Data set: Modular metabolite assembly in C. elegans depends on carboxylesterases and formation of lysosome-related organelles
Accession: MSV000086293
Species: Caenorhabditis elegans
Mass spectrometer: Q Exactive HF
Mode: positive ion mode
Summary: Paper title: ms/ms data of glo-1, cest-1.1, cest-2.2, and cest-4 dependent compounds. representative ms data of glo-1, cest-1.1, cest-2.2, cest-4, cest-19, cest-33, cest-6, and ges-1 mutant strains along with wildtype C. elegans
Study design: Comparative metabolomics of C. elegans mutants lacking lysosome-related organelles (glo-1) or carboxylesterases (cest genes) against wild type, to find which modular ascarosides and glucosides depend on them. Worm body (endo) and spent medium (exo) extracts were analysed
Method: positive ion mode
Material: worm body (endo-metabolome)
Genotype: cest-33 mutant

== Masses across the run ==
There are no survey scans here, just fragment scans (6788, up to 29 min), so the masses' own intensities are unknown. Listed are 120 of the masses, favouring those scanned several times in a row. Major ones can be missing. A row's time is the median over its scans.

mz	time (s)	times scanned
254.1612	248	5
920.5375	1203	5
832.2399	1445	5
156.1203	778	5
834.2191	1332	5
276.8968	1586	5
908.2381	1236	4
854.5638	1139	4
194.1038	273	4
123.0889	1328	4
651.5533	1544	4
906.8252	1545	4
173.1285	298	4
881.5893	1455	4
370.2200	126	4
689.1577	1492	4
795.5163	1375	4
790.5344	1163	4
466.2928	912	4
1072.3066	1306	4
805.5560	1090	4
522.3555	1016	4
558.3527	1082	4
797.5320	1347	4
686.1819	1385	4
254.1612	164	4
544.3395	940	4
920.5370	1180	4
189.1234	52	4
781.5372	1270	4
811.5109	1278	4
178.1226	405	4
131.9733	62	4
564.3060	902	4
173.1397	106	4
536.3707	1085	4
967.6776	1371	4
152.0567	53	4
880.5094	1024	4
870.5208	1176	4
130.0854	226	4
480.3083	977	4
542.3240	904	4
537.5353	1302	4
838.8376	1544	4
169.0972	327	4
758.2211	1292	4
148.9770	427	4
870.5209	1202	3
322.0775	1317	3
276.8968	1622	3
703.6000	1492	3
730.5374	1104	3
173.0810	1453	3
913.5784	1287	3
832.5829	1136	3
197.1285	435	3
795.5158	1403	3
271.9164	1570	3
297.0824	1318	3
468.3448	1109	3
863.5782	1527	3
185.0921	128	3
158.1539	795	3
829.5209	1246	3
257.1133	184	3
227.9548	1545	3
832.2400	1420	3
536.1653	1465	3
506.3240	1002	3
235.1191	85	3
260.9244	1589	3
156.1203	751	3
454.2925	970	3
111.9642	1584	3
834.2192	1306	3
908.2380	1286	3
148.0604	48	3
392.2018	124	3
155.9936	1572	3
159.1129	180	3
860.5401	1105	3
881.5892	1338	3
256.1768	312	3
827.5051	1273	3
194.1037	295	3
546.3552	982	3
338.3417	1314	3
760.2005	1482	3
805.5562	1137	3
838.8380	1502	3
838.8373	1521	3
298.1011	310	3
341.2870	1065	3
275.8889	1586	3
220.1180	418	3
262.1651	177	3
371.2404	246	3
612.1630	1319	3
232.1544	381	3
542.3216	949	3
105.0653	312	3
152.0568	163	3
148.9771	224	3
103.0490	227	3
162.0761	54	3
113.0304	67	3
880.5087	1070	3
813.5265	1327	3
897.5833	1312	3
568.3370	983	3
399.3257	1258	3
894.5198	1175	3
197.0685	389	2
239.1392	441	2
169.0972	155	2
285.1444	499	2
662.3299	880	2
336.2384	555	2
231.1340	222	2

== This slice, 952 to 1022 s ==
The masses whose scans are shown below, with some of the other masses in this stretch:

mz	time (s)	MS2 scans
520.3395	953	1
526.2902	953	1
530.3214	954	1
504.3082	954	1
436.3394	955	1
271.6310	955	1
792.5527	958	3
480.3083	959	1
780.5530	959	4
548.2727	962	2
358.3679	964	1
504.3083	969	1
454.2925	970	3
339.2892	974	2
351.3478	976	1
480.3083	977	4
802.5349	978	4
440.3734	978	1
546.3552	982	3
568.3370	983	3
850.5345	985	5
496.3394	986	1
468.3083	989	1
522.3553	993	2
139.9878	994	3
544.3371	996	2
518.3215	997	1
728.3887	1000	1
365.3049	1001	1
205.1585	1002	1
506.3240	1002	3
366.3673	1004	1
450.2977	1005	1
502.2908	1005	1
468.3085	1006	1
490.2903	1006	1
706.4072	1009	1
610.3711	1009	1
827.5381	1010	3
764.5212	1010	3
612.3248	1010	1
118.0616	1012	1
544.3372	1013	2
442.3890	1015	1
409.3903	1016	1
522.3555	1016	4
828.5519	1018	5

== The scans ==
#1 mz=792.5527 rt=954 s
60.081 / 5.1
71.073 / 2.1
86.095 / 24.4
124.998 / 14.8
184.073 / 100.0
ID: Composition C45H79NO8P+; not identified further. This ion alone may not settle the call.

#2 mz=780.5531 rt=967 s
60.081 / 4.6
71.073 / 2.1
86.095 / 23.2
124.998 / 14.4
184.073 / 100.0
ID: PC 36:5, C44H78NO8P, [M+H]+; phosphatidylcholine by its class-specific fragments.
Annotated peaks: 60.081 = C3H10N+; 86.095 = C5H12N+; 124.998 = C2H6O4P+

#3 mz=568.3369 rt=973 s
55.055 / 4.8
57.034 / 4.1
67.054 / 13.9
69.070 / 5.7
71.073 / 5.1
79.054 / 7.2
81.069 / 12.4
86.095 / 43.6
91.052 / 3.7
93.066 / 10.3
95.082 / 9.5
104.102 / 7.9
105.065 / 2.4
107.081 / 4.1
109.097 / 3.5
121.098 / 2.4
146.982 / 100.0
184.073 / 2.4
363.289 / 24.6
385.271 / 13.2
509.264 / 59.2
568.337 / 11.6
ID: [M+Na]+ of LPC 20:3, C28H52NO7P.
Annotated peaks: 55.055 = C4H7+; 57.034 = C3H5O+; 67.054 = C5H7+; 69.070 = C5H9+; 79.054 = C6H7+; 81.069 = C6H9+; 86.095 = C5H12N+; 146.982 = C2H5NaO4P+; 363.289 = C26H37N+•; 385.271 = C25H37O3+; 568.337 = C28H52NNaO7P+ precursor

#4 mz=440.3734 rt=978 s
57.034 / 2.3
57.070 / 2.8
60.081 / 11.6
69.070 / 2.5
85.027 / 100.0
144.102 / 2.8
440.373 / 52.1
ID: Fragments are those of a acylcarnitine. Mass fits CAR 19:1, C26H49NO4, as [M+H]+. Double-bond position and branching are not determined.
Annotated peaks: 60.081 = C3H10N+; 85.027 = C4H5O2+; 440.373 = C26H50NO4+ precursor

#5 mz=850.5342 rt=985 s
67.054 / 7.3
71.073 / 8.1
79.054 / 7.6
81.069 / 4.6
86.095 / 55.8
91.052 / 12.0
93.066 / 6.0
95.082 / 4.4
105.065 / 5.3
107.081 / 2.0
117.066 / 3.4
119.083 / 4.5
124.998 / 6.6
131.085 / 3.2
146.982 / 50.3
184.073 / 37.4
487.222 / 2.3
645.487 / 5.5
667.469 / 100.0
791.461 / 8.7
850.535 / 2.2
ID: Likely formula C48H78NO8P ([M+Na]+, ion C48H78NNaO8P+). Likely class: Glycerophospholipids.
Annotated peaks: 67.054 = C5H7+; 79.054 = C6H7+; 81.069 = C6H9+; 86.095 = C5H12N+; 146.982 = C2H5NaO4P+; 667.469 = C45H63O4+; 850.535 = C48H78NNaO8P+ precursor

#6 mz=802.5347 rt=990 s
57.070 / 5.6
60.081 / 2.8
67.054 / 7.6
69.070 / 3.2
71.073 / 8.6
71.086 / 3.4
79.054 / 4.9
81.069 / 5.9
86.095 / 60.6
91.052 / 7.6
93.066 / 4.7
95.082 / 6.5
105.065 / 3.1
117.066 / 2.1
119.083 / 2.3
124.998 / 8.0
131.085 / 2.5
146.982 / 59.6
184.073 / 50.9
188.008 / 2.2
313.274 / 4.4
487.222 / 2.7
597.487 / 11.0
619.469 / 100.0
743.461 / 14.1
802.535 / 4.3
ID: Composition C44H78NNaO8P+; not identified further. Likely class: Glycerophospholipids.
Annotated peaks: 57.070 = C4H9+; 67.054 = C5H7+; 79.054 = C6H7+; 81.069 = C6H9+; 86.095 = C5H12N+; 146.982 = C2H5NaO4P+; 597.487 = C42H63NO+•; 619.469 = C41H63O4+; 802.535 = C44H78NNaO8P+ precursor

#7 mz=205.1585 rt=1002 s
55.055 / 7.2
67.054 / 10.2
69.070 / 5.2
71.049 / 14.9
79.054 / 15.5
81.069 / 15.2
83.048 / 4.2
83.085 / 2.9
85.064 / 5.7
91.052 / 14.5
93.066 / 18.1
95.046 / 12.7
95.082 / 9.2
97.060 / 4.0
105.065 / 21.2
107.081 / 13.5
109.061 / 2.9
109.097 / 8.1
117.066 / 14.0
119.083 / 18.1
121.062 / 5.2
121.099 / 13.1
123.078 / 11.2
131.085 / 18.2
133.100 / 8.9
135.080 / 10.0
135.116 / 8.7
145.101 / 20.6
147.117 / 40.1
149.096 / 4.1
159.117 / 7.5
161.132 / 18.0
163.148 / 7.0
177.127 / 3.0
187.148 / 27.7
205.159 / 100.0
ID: Ion formula probably C14H21O+. This spectrum alone may not be enough to confirm it.

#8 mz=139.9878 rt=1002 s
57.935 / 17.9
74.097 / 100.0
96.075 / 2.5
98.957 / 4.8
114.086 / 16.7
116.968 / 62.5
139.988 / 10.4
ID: Reads as inorganic or metal-containing ion. A better scan would help confirm this.

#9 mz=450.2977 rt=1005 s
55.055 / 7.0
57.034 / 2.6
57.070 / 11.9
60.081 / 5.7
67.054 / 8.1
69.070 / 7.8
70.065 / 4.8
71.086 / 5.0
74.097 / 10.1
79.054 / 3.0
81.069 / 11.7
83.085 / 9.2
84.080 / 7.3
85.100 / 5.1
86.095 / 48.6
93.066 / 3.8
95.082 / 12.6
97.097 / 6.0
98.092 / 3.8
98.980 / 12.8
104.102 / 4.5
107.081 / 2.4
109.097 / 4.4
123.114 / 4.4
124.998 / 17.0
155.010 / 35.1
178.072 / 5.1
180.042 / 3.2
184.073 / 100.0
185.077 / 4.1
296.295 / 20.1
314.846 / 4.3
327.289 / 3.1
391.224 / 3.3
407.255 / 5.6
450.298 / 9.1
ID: Composition C22H45NO6P+; not identified further. This ion alone may not settle the call.

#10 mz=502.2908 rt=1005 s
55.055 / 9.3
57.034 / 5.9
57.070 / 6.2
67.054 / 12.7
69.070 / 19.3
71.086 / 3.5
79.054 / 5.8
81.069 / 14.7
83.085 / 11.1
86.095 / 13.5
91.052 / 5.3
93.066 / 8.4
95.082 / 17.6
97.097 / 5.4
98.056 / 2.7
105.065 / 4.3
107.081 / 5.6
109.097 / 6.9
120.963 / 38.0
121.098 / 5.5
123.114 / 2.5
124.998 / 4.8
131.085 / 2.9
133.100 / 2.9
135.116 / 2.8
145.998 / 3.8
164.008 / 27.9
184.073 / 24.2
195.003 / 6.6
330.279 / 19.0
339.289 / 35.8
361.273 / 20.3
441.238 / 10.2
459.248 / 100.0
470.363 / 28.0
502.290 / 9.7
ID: Composition C23H46NNaO7P+; not identified further.

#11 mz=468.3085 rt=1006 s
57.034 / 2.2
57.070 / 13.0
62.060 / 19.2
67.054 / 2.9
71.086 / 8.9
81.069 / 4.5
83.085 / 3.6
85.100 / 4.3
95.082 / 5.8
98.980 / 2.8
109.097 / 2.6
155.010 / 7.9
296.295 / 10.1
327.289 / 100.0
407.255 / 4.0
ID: Composition C22H47NO7P+; not identified further.

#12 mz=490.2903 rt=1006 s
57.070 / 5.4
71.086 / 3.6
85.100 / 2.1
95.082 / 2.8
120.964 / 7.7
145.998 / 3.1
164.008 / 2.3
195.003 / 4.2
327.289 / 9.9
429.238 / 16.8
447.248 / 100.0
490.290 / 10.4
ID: Composition C22H46NNaO7P+; not identified further. A better scan would help confirm this.

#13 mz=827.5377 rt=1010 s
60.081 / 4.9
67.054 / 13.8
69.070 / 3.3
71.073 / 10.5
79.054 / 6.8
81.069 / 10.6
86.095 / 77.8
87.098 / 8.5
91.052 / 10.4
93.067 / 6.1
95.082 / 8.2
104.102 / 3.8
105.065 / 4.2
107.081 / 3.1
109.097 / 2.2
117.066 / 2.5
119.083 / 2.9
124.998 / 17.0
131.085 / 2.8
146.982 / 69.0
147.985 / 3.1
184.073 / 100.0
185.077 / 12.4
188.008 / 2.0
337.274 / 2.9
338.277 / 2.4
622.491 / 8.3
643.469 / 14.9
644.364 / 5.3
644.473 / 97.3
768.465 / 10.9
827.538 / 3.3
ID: Ion formula probably C46H78NNaO8P+. Likely class: Glycerophospholipids. The selected precursor is its M+1 isotope peak.

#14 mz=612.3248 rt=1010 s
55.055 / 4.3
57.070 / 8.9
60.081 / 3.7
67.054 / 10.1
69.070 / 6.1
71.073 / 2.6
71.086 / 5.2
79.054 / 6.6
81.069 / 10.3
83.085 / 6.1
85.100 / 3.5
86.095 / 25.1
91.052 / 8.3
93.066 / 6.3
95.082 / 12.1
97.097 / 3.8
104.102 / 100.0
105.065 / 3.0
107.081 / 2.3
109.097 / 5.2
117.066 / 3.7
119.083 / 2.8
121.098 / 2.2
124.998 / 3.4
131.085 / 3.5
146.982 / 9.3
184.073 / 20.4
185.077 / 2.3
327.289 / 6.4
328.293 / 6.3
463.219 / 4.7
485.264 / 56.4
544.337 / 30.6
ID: Small ions: 83.085 C6H11+, 81.069 C6H9+.

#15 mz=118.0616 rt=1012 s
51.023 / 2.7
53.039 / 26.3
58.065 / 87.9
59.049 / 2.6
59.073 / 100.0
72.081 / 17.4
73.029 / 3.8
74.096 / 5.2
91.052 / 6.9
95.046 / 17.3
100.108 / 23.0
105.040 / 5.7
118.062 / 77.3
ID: Ion formula probably C3H8N3O2+. This spectrum alone may not be enough to confirm it.

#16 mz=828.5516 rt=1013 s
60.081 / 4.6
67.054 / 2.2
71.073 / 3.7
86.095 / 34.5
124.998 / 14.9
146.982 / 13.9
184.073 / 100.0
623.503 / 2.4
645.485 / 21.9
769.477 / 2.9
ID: Ion formula probably C46H80NNaO8P+.

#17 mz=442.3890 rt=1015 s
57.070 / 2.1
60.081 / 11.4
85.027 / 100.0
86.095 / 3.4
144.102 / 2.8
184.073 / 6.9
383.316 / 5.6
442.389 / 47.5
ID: Likely the lipid CAR 19:0 (C26H51NO4, [M+H]+).
Annotated peaks: 60.081 = C3H10N+; 85.027 = C4H5O2+; 442.389 = C26H52NO4+ precursor

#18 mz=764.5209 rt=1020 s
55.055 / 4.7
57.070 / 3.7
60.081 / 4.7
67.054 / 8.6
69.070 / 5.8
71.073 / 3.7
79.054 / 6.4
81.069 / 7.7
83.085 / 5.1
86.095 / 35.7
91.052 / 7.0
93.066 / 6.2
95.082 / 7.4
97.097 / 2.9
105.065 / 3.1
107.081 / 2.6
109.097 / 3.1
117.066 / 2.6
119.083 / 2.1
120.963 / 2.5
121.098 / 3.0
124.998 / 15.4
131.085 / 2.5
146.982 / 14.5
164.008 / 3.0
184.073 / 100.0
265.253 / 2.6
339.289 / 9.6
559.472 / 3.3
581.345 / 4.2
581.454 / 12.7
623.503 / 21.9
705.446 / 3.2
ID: Ion formula probably C43H75NO8P+.

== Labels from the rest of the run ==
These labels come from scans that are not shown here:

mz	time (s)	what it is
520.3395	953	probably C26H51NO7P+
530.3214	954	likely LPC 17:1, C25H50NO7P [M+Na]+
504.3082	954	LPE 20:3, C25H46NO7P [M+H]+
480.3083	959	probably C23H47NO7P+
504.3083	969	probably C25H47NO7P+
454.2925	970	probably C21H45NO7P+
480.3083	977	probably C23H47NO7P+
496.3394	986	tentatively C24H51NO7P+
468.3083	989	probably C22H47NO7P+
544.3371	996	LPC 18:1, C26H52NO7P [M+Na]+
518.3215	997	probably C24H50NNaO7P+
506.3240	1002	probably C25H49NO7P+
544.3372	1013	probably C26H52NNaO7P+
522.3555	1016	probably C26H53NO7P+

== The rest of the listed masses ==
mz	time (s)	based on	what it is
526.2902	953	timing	probably [M+Na]+ of the molecule that gives 504.3082 (LPE 20:3)
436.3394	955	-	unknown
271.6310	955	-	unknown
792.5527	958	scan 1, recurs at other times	probably C45H79NO8P+ (perhaps background, or a peak's tail)
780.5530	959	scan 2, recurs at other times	PC 36:5, C44H78NO8P [M+H]+ (perhaps background, or a peak's tail)
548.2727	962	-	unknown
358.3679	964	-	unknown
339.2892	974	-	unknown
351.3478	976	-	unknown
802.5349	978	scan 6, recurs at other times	C44H78NNaO8P+ (perhaps background, or a peak's tail)
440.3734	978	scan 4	CAR 19:1, C26H49NO4 [M+H]+
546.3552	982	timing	probably [M+H]+ of the molecule that gives 568.3370 (LPC 20:3)
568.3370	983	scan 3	LPC 20:3, C28H52NO7P [M+Na]+
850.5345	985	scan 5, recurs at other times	probably C48H78NO8P [M+Na]+ (perhaps background, or a peak's tail)
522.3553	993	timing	probably [M+H]+ of the molecule that gives 544.3371 (LPC 18:1)
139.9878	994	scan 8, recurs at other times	probably an inorganic or metal-containing ion (perhaps background, or a peak's tail)
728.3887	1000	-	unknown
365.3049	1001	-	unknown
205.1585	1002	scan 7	tentatively C14H21O+
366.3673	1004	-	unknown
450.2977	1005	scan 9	probably C22H45NO6P+
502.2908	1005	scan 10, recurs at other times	probably C23H46NNaO7P+ (perhaps background, or a peak's tail)
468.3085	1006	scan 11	probably C22H47NO7P+
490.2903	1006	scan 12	probably C22H46NNaO7P+
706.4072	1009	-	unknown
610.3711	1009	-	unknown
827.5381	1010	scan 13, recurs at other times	perhaps an isotope peak of C46H78NNaO8P+ (perhaps background, or a peak's tail)
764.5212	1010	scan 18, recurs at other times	tentatively C43H75NO8P+ (perhaps background, or a peak's tail)
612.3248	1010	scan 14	unknown
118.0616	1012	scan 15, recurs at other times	tentatively C3H8N3O2+ (perhaps background, or a peak's tail)
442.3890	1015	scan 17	likely CAR 19:0, C26H51NO4 [M+H]+
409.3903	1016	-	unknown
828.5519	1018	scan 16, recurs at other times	tentatively C46H80NNaO8P+ (perhaps background, or a peak's tail)

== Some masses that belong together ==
- At 954 s, 2 masses probably come from one molecule, LPE 20:3 (C25H46NO7P): 504.3082 [M+H]+ and 526.2902 [M+Na]+.
- At 983 s, 2 masses probably come from one molecule, LPC 20:3 (C28H52NO7P): 568.3370 [M+Na]+ and 546.3552 [M+H]+.
- At 996 s, 2 masses probably come from one molecule, LPC 18:1 (C26H52NO7P): 544.3371 [M+Na]+ and 522.3553 [M+H]+.